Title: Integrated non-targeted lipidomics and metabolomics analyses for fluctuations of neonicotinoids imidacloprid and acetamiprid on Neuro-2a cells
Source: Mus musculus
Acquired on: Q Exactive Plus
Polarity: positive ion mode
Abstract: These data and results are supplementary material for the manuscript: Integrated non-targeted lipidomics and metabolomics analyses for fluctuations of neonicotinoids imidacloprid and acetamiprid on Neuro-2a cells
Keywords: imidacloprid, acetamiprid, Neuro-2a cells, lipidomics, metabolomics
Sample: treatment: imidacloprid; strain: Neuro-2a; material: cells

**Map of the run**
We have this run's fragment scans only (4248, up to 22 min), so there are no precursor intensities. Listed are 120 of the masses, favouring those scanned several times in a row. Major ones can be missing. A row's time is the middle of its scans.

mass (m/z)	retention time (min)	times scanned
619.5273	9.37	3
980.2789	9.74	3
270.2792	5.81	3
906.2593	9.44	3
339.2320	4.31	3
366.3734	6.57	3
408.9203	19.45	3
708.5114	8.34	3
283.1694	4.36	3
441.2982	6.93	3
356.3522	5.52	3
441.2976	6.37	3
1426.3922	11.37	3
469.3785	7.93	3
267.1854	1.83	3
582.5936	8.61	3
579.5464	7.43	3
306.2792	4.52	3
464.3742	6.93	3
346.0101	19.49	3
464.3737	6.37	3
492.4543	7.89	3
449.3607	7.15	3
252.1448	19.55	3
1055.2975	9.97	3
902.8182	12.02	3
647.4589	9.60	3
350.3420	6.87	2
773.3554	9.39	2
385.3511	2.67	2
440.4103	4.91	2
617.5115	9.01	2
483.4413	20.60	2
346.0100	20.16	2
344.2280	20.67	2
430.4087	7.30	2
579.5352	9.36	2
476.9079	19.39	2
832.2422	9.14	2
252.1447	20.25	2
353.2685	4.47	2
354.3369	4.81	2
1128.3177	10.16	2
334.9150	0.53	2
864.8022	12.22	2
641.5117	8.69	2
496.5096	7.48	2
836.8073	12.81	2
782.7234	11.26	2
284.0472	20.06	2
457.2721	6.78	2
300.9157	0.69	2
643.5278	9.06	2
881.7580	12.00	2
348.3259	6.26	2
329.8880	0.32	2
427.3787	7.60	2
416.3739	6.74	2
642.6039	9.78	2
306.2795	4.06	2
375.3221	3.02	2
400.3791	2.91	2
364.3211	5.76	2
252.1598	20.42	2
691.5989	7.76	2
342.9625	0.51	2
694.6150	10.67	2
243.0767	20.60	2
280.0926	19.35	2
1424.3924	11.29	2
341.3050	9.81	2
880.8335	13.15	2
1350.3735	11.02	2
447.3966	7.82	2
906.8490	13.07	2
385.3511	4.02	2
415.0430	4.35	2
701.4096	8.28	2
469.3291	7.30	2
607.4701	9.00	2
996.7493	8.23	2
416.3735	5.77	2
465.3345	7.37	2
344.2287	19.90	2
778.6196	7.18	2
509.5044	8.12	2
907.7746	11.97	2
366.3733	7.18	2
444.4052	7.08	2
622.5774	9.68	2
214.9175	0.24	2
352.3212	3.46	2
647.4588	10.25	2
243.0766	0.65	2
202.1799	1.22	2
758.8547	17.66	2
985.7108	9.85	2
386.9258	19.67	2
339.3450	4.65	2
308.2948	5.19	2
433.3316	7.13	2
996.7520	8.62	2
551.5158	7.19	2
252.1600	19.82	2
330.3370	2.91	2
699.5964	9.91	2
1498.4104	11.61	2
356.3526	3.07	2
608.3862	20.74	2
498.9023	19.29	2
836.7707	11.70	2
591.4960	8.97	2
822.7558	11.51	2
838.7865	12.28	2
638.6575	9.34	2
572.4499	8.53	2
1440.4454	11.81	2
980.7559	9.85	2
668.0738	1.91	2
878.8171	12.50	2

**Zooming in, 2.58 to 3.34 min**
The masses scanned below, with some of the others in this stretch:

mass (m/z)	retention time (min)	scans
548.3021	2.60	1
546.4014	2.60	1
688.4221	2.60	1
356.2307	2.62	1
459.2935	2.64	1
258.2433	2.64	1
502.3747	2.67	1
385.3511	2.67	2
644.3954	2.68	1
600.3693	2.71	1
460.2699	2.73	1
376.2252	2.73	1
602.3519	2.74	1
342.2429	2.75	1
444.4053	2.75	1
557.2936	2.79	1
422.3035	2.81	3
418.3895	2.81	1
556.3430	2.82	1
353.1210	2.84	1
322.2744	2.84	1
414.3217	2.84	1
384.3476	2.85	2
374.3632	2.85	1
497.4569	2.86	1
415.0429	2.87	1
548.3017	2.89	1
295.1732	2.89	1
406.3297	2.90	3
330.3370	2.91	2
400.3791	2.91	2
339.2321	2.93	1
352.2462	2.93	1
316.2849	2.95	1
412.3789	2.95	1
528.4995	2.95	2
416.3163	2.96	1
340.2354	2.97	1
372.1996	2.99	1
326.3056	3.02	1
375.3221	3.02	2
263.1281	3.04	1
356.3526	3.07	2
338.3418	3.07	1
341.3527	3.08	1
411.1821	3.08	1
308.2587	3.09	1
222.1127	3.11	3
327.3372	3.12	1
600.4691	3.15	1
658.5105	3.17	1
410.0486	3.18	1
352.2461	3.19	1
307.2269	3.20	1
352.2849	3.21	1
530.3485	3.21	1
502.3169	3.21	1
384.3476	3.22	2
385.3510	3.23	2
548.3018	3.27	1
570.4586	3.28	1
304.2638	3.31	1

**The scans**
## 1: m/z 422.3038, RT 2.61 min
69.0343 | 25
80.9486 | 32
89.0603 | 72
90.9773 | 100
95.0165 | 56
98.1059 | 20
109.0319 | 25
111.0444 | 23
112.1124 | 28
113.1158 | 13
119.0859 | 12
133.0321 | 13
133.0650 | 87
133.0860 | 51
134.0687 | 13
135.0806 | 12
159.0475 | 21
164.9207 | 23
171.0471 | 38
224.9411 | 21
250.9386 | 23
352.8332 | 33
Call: Best ion formula, uncertain: C23H45KNO3+. Another ion of the same compound would help confirm this. Much of the strong signal is not assigned to this ion.

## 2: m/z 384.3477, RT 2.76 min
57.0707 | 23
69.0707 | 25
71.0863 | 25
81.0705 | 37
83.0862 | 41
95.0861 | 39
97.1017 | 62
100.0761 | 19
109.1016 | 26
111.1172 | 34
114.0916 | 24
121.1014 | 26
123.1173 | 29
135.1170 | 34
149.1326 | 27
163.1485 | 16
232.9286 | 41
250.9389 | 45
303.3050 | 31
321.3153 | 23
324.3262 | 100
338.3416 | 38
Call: Ion formula C23H46NO3+; adduct and structure open.
Peak formulas, by exact mass: 57.0707 = C4H9+; 69.0707 = C5H9+; 71.0863 = C5H11+; 81.0705 = C6H9+; 83.0862 = C6H11+; 95.0861 = C7H11+; 97.1017 = C7H13+; 100.0761 = C5H10NO+; 109.1016 = C8H13+; 111.1172 = C8H15+; 114.0916 = C6H12NO+; 121.1014 = C9H13+; 135.1170 = C10H15+; 149.1326 = C11H17+; 163.1485 = C12H19+; 303.3050 = C22H39+; 321.3153 = C22H41O+ (CH5NO2 lost); 324.3262 = C21H42NO+ (C2H4O2 lost); 338.3416 = C22H44NO+ (CH2O2 lost)

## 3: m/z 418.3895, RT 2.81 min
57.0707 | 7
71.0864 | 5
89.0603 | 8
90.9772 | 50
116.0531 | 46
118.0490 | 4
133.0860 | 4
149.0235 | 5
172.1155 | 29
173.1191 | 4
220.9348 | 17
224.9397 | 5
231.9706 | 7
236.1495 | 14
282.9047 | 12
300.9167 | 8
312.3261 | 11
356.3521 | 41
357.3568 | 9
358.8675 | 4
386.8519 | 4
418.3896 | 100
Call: Fragments with one fitting formula: 89.0603 C4H9O2+, 71.0864 C5H11+, 57.0707 C4H9+. Often a marker: 89.0603 (polyethylene glycol unit); isomers are possible.

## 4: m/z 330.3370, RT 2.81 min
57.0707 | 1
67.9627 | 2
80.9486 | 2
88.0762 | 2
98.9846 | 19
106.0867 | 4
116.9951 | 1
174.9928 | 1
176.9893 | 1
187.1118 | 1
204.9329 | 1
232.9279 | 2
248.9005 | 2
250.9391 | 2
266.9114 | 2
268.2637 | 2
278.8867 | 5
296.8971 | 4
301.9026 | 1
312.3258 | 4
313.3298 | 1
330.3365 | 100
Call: Best ion formula, uncertain: C20H44NO2+. This spectrum alone may not be enough to confirm it.

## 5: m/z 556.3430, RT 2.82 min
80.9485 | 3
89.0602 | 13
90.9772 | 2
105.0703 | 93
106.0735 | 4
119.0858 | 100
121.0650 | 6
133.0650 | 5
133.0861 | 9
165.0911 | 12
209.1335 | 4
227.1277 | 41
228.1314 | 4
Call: Fragments with one fitting formula: 119.0858 C9H11+, 105.0703 C8H9+, 89.0602 C4H9O2+.

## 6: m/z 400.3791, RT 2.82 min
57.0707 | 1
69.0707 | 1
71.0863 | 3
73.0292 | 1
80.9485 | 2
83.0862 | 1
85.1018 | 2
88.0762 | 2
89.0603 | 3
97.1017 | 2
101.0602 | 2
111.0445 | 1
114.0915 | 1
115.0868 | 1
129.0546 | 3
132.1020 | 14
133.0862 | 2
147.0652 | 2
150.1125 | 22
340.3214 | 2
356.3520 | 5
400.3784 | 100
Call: Best ion formula, uncertain: C24H50NO3+.
Peak formulas, by exact mass: 57.0707 = C4H9+; 69.0707 = C5H9+; 71.0863 = C5H11+; 73.0292 = C3H5O2+; 83.0862 = C6H11+; 85.1018 = C6H13+; 88.0762 = C4H10NO+; 97.1017 = C7H13+; 101.0602 = C5H9O2+; 111.0445 = C6H7O2+; 114.0915 = C6H12NO+; 129.0546 = C6H9O3+; 132.1020 = C6H14NO2+; 150.1125 = C6H16NO3+; 340.3214 = C21H42NO2+ (C3H8O lost); 356.3520 = C22H46NO2+ (C2H4O lost); 400.3784 = precursor

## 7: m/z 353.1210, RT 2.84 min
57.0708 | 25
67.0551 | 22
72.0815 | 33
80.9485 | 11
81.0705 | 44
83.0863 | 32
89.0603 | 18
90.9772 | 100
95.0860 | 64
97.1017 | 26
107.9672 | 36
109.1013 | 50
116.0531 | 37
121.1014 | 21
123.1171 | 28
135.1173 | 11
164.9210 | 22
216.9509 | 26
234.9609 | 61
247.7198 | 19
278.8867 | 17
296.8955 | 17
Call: Ion formula C15H22NaO8+; adduct and structure open. Much of the strong signal is not assigned to this ion.

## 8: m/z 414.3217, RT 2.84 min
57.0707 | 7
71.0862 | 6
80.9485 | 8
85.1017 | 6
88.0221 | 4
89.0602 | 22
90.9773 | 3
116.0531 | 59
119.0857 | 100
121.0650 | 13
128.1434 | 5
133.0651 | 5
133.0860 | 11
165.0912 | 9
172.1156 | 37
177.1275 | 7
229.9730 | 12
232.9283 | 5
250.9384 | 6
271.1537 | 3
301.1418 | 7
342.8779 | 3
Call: Best ion formula, uncertain: C23H44NO5+.
Peak formulas, by exact mass: 57.0707 = C4H9+; 71.0862 = C5H11+; 85.1017 = C6H13+; 119.0857 = C9H11+; 121.0650 = C8H9O+; 128.1434 = C8H18N+; 133.0651 = C9H9O+; 165.0912 = C10H13O2+; 177.1275 = C12H17O+

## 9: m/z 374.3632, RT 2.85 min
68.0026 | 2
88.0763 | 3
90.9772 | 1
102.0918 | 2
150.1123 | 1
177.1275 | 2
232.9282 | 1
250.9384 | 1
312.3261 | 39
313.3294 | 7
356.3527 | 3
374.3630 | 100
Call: Likely 2-[hexadecyl-[2-(2-hydroxyethoxy)ethyl]amino]ethanol, CCCCCCCCCCCCCCCCN(CCO)CCOCCO or a close isomer (C22H47NO3, [M+H]+).
Peak formulas, by exact mass: 88.0763 = C4H10NO+; 102.0918 = C5H12NO+; 312.3261 = C20H42NO+ (C2H6O2 lost); 356.3527 = C22H46NO2+ (H2O lost); 374.3630 = precursor

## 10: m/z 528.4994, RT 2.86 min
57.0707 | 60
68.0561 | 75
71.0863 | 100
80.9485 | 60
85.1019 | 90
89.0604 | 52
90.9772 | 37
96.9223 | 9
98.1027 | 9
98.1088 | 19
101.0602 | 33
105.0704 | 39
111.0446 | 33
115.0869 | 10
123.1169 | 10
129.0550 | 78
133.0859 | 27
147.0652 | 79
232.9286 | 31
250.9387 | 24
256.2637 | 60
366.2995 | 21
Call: Best ion formula, uncertain: C32H66NO4+. Another ion of the same compound would help confirm this.
Peak formulas, by exact mass: 57.0707 = C4H9+; 71.0863 = C5H11+; 85.1019 = C6H13+; 101.0602 = C5H9O2+; 105.0704 = C8H9+; 111.0446 = C6H7O2+; 129.0550 = C6H9O3+; 147.0652 = C6H11O4+; 256.2637 = C16H34NO+

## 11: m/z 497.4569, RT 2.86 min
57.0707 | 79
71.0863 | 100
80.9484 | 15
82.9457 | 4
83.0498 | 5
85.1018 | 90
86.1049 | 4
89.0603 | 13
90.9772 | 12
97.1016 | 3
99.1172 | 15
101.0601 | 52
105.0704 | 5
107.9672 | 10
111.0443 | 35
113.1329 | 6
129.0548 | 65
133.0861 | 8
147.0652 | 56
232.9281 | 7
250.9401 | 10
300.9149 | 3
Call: Tentative formulas, best first: C31H61O4+, score 0.90. The first would be C31H60O4 as [M+H]+. Assuming C31H61O4+: fragments: 147.0652 C6H11O4+, 129.0548 C6H9O3+, 113.1329 C8H17+, 111.0443 C6H7O2+, 105.0704 C8H9+, 101.0601 C5H9O2+, 99.1172 C7H15+, 85.1018 C6H13+, 83.0498 C5H7O+, 71.0863 C5H11+, 57.0707 C4H9+.

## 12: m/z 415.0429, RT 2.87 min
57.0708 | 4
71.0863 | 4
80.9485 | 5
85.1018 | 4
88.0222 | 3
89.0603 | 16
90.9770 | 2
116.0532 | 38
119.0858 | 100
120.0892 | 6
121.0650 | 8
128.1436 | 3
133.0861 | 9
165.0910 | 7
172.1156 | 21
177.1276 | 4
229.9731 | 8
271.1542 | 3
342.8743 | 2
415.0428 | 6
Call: Fragments with one fitting formula: 119.0858 C9H11+, 89.0603 C4H9O2+. Often a marker: 89.0603 (polyethylene glycol unit); isomers are possible.

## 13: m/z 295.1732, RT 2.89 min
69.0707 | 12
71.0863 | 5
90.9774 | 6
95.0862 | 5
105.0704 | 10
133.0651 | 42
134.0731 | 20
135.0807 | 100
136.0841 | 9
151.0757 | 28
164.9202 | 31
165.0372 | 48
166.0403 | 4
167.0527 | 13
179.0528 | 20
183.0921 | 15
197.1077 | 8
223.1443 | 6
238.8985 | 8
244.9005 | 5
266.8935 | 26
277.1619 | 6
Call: Best ion formula, uncertain: C17H27O2S+.
Peak formulas, by exact mass: 69.0707 = C5H9+; 71.0863 = C5H11+; 95.0862 = C7H11+; 105.0704 = C8H9+; 133.0651 = C9H9O+; 134.0731 = C9H10O+•; 135.0807 = C9H11O+; 151.0757 = C9H11O2+; 165.0372 = C9H9OS+; 167.0527 = C9H11OS+; 179.0528 = C10H11OS+; 277.1619 = C17H25OS+ (H2O lost)

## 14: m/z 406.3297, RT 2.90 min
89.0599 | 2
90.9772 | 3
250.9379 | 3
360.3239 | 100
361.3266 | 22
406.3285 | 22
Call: Ion formula C23H45NNaO3+; adduct and structure open. Another ion of the same compound would help confirm this.
Peak formulas, by exact mass: 360.3239 = C22H43NNaO+ (CH2O2 lost); 406.3285 = precursor

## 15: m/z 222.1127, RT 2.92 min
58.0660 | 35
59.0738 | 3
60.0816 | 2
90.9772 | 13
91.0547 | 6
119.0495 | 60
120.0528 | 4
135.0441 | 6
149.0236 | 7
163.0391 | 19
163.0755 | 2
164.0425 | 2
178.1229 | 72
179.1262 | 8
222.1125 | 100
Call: Ion formula C12H16NO3+; adduct and structure open.
Ranked candidates for C12H16NO3 [M]+: C[N+](C)(C)CC(=O)c1ccc(C(=O)O)cc1 (in silico) (9%); C[N+](C)(C)C(C(=O)O)C(=O)c1ccccc1 (in silico) (7%); something else (84%)
Peak formulas, by exact mass: 58.0660 = C3H8N+; 91.0547 = C7H7+; 119.0495 = C8H7O+; 135.0441 = C8H7O2+ (C4H9NO lost); 149.0236 = C8H5O3+ (C4H11N lost); 163.0391 = C9H7O3+ (C3H9N lost); 178.1229 = C11H16NO+ (CO2 lost); 222.1125 = precursor

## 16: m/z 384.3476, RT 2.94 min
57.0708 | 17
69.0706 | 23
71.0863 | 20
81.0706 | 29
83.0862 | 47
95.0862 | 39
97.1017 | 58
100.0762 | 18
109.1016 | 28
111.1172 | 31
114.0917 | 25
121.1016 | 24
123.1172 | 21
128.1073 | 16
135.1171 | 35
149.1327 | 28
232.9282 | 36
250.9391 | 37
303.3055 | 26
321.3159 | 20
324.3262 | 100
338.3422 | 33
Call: Ion formula C23H46NO3+; adduct and structure open.
Peak formulas, by exact mass: 57.0708 = C4H9+; 69.0706 = C5H9+; 71.0863 = C5H11+; 81.0706 = C6H9+; 83.0862 = C6H11+; 95.0862 = C7H11+; 97.1017 = C7H13+; 100.0762 = C5H10NO+; 109.1016 = C8H13+; 111.1172 = C8H15+; 114.0917 = C6H12NO+; 121.1016 = C9H13+; 128.1073 = C7H14NO+; 135.1171 = C10H15+; 149.1327 = C11H17+; 303.3055 = C22H39+; 321.3159 = C22H41O+ (CH5NO2 lost); 324.3262 = C21H42NO+ (C2H4O2 lost); 338.3422 = C22H44NO+ (CH2O2 lost)

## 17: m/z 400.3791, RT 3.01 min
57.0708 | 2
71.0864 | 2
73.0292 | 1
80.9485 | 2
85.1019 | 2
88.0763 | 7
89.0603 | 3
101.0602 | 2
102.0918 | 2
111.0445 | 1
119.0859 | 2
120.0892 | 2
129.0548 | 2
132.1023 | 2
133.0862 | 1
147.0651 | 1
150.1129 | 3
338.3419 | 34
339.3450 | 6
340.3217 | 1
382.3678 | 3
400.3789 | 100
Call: Ion formula C24H50NO3+; adduct and structure open.
Peak formulas, by exact mass: 57.0708 = C4H9+; 71.0864 = C5H11+; 85.1019 = C6H13+; 88.0763 = C4H10NO+; 101.0602 = C5H9O2+; 102.0918 = C5H12NO+; 119.0859 = C9H11+; 129.0548 = C6H9O3+; 132.1023 = C6H14NO2+; 150.1129 = C6H16NO3+; 338.3419 = C22H44NO+ (C2H6O2 lost); 382.3678 = C24H48NO2+ (H2O lost); 400.3789 = precursor

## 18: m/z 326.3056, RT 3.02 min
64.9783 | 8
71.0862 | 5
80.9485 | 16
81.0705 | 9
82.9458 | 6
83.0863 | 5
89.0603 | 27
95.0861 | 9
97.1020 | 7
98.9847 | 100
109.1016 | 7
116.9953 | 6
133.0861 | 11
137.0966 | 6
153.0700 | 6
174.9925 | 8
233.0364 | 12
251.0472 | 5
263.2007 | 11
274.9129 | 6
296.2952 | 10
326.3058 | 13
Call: Ion C20H40NO2+, likely [M+NH4]+ of C20H36O2; structure open. Much of the strong signal is not assigned to this ion.

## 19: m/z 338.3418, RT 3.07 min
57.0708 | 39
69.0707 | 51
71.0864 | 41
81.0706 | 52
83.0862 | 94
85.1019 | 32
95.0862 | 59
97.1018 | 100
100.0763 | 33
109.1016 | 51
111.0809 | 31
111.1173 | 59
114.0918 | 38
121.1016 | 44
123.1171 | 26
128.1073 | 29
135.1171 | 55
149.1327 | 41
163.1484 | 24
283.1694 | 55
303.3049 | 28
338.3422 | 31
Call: Ion formula C22H44NO+; adduct and structure open.
Peak formulas, by exact mass: 57.0708 = C4H9+; 69.0707 = C5H9+; 71.0864 = C5H11+; 81.0706 = C6H9+; 83.0862 = C6H11+; 85.1019 = C6H13+; 95.0862 = C7H11+; 97.1018 = C7H13+; 100.0763 = C5H10NO+; 109.1016 = C8H13+; 111.0809 = C7H11O+; 111.1173 = C8H15+; 114.0918 = C6H12NO+; 121.1016 = C9H13+; 128.1073 = C7H14NO+; 135.1171 = C10H15+; 149.1327 = C11H17+; 163.1484 = C12H19+; 303.3049 = C22H39+ (H2O + NH3 lost); 338.3422 = precursor

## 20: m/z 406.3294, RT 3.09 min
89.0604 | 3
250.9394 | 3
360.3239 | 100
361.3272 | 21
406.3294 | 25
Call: Ion formula C23H45NNaO3+; adduct and structure open. Another ion of the same compound would help confirm this.
Peak formulas, by exact mass: 360.3239 = C22H43NNaO+ (CH2O2 lost); 406.3294 = precursor

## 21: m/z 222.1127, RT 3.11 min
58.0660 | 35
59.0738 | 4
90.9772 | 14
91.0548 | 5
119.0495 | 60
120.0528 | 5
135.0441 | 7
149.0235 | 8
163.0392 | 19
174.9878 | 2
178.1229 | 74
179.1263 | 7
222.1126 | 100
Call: Ion formula C12H16NO3+; adduct and structure open.
Ranked candidates for C12H16NO3 [M]+: C[N+](C)(C)CC(=O)c1ccc(C(=O)O)cc1 (in silico) (9%); C[N+](C)(C)C(C(=O)O)C(=O)c1ccccc1 (in silico) (7%); something else (84%)
Peak formulas, by exact mass: 58.0660 = C3H8N+; 91.0548 = C7H7+; 119.0495 = C8H7O+; 135.0441 = C8H7O2+ (C4H9NO lost); 149.0235 = C8H5O3+ (C4H11N lost); 163.0392 = C9H7O3+ (C3H9N lost); 178.1229 = C11H16NO+ (CO2 lost); 222.1126 = precursor

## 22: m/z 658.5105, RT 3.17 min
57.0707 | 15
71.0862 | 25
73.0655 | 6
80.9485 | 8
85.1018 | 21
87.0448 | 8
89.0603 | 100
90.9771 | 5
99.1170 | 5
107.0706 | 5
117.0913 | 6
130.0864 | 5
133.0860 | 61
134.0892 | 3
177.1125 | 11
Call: Tentatively C13-Alcohol-10-ethoxylate, CCCCCCCCCCCCCOCCOCCOCCOCCOCCOCCOCCOCCOCCOCCO or a related isomer (C33H68O11, [M+NH4]+).
Ranked candidates for C33H68O11 [M+NH4]+: C13-Alcohol-10-ethoxylate, CCCCCCCCCCCCCOCCOCCOCCOCCOCCOCCOCCOCCOCCOCCO (38%); CC(C)CCCCCCCCCCOCCOCCOCCOCCOCCOCCOCCOCCOCCOCCO (4%); something else (58%)
Peak formulas, by exact mass: 57.0707 = C4H9+; 71.0862 = C5H11+; 73.0655 = C4H9O+; 85.1018 = C6H13+; 87.0448 = C4H7O2+; 89.0603 = C4H9O2+; 99.1170 = C7H15+; 107.0706 = C4H11O3+; 117.0913 = C6H13O2+; 133.0860 = C6H13O3+; 177.1125 = C8H17O4+

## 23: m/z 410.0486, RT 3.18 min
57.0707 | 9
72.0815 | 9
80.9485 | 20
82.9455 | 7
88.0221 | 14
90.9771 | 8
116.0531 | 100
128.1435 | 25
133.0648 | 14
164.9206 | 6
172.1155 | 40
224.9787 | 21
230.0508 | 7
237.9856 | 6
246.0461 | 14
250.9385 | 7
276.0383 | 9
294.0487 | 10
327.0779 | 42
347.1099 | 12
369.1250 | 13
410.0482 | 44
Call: Tentative formulas, best first: C18H18Cl2N3O2S+, score 0.82. The first would be C18H17Cl2N3O2S as [M+H]+. Assuming C18H18Cl2N3O2S+: assigned product ions: 230.0508 C11H14Cl2N+, 224.9787 C10H6ClO2S+, 133.0648 C9H9O+, 116.0531 C5H10NS+, 88.0221 C3H6NS+, 82.9455 CHCl2+, 72.0815 C4H10N+, 57.0707 C4H9+.

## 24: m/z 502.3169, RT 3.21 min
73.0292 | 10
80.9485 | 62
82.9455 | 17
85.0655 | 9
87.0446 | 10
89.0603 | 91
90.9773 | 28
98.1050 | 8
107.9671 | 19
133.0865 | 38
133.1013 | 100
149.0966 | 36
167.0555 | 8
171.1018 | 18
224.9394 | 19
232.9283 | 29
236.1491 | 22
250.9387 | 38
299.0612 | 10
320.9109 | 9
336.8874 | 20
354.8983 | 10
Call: Ion formula C29H44NO6+; adduct and structure open.
Peak formulas, by exact mass: 73.0292 = C3H5O2+; 85.0655 = C5H9O+; 87.0446 = C4H7O2+; 133.1013 = C10H13+; 149.0966 = C10H13O+; 167.0555 = C5H11O6+; 171.1018 = C9H15O3+; 236.1491 = C10H22NO5+

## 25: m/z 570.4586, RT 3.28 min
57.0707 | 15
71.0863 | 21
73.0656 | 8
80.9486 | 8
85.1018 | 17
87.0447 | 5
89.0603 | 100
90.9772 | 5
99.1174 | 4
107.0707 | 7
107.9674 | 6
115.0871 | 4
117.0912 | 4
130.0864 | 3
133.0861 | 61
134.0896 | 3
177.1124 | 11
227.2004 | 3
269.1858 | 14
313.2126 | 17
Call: Tentatively CCCCCCCCCCCCCOCCOCCOCCOCCOCCOCCOCCOCCO or a related isomer (C29H60O9, [M+NH4]+).
Ranked candidates for C29H60O9 [M+NH4]+: CCCCCCCCCCCCCOCCOCCOCCOCCOCCOCCOCCOCCO (41%); CC(C)CCCCCCCCCCOCCOCCOCCOCCOCCOCCOCCOCCO (10%); something else (49%)
Peak formulas, by exact mass: 57.0707 = C4H9+; 71.0863 = C5H11+; 73.0656 = C4H9O+; 85.1018 = C6H13+; 87.0447 = C4H7O2+; 89.0603 = C4H9O2+; 99.1174 = C7H15+; 107.0707 = C4H11O3+; 133.0861 = C6H13O3+; 177.1124 = C8H17O4+

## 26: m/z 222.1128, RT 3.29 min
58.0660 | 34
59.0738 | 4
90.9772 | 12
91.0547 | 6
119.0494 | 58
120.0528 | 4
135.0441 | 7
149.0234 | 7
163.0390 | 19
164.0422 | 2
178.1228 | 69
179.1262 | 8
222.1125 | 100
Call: Ion formula C12H16NO3+; adduct and structure open.
Ranked candidates for C12H16NO3 [M]+: C[N+](C)(C)CC(=O)c1ccc(C(=O)O)cc1 (in silico) (9%); C[N+](C)(C)C(C(=O)O)C(=O)c1ccccc1 (in silico) (7%); something else (84%)
Peak formulas, by exact mass: 58.0660 = C3H8N+; 91.0547 = C7H7+; 119.0494 = C8H7O+; 135.0441 = C8H7O2+ (C4H9NO lost); 149.0234 = C8H5O3+ (C4H11N lost); 163.0390 = C9H7O3+ (C3H9N lost); 178.1228 = C11H16NO+ (CO2 lost); 222.1125 = precursor

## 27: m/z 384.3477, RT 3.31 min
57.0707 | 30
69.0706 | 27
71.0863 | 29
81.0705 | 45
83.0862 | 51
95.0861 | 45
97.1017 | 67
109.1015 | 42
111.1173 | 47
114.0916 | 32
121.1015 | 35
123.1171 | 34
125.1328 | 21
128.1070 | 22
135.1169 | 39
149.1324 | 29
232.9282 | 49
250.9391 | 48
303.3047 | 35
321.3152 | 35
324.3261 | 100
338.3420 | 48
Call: Ion formula C23H46NO3+; adduct and structure open.
Peak formulas, by exact mass: 57.0707 = C4H9+; 69.0706 = C5H9+; 71.0863 = C5H11+; 81.0705 = C6H9+; 83.0862 = C6H11+; 95.0861 = C7H11+; 97.1017 = C7H13+; 109.1015 = C8H13+; 111.1173 = C8H15+; 114.0916 = C6H12NO+; 121.1015 = C9H13+; 125.1328 = C9H17+; 128.1070 = C7H14NO+; 135.1169 = C10H15+; 149.1324 = C11H17+; 303.3047 = C22H39+; 321.3152 = C22H41O+ (CH5NO2 lost); 324.3261 = C21H42NO+ (C2H4O2 lost); 338.3420 = C22H44NO+ (CH2O2 lost)

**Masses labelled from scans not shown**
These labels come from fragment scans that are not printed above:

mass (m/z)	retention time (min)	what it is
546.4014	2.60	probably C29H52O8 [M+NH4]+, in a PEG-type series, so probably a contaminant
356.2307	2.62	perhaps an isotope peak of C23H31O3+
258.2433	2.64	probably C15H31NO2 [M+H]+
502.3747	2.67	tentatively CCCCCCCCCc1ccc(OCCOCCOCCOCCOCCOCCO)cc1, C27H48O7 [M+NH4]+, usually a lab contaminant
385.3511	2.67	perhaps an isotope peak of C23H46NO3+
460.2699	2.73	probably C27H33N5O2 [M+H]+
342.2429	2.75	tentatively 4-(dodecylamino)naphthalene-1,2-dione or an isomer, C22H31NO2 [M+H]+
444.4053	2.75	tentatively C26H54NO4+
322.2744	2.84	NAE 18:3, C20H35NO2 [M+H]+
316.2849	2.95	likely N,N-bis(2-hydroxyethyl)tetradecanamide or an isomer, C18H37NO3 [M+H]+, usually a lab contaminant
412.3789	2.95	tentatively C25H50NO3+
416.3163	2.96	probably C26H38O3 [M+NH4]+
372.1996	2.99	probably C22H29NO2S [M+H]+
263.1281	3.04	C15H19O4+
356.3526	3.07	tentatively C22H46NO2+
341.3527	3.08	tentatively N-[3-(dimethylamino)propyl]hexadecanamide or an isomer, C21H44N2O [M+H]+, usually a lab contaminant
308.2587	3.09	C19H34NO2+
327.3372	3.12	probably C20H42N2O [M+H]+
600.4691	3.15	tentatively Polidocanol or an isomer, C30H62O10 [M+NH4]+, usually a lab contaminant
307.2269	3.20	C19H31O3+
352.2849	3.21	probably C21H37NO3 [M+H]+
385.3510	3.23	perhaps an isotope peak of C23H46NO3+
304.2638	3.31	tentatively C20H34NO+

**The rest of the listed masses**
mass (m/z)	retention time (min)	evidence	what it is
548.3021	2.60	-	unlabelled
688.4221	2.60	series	likely an ethoxylated polymer, one of a series with steps of C2H4O
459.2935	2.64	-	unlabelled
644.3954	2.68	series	likely an ethoxylated polymer, one of a series with steps of C2H4O
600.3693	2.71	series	likely an ethoxylated polymer, one of a series with steps of C2H4O
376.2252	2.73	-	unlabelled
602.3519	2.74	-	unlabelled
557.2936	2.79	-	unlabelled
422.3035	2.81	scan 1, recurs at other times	tentatively C23H45KNO3+ (the spectrum may be mixed) (perhaps background, or a peak's tail)
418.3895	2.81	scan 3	unlabelled
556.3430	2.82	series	likely an ethoxylated polymer, one of a series with steps of C2H4O
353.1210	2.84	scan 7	probably C15H22NaO8+ (the spectrum may be mixed)
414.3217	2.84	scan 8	tentatively C23H44NO5+
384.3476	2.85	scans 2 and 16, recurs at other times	C23H46NO3+ (perhaps background, or a peak's tail)
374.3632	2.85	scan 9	likely 2-[hexadecyl-[2-(2-hydroxyethoxy)ethyl]amino]ethanol or an isomer, C22H47NO3 [M+H]+, usually a lab contaminant
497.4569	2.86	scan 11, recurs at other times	unlabelled (perhaps background, or a peak's tail)
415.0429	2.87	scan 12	unlabelled
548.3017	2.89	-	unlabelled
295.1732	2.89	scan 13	tentatively C17H27O2S+
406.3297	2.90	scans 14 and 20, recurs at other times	probably C23H45NNaO3+ (perhaps background, or a peak's tail)
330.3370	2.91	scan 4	tentatively C20H44NO2+
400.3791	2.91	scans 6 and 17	tentatively C24H50NO3+
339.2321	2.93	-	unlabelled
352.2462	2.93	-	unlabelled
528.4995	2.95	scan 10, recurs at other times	tentatively C32H66NO4+ (perhaps background, or a peak's tail)
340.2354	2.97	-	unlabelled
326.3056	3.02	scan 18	probably C20H36O2 [M+NH4]+ (the spectrum may be mixed)
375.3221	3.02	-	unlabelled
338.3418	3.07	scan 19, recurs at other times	C22H44NO+ (perhaps background, or a peak's tail)
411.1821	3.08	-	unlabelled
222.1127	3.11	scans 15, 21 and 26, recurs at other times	C12H16NO3+ (perhaps background, or a peak's tail)
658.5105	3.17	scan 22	tentatively C13-Alcohol-10-ethoxylate or an isomer, C33H68O11 [M+NH4]+, usually a lab contaminant
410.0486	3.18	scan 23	unlabelled
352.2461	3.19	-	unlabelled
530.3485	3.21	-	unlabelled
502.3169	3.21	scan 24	C29H44NO6+
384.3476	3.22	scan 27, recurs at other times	C23H46NO3+ (perhaps background, or a peak's tail)
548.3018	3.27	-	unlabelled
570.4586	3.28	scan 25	tentatively CCCCCCCCCCCCCOCCOCCOCCOCCOCCOCCOCCOCCO or an isomer, C29H60O9 [M+NH4]+, usually a lab contaminant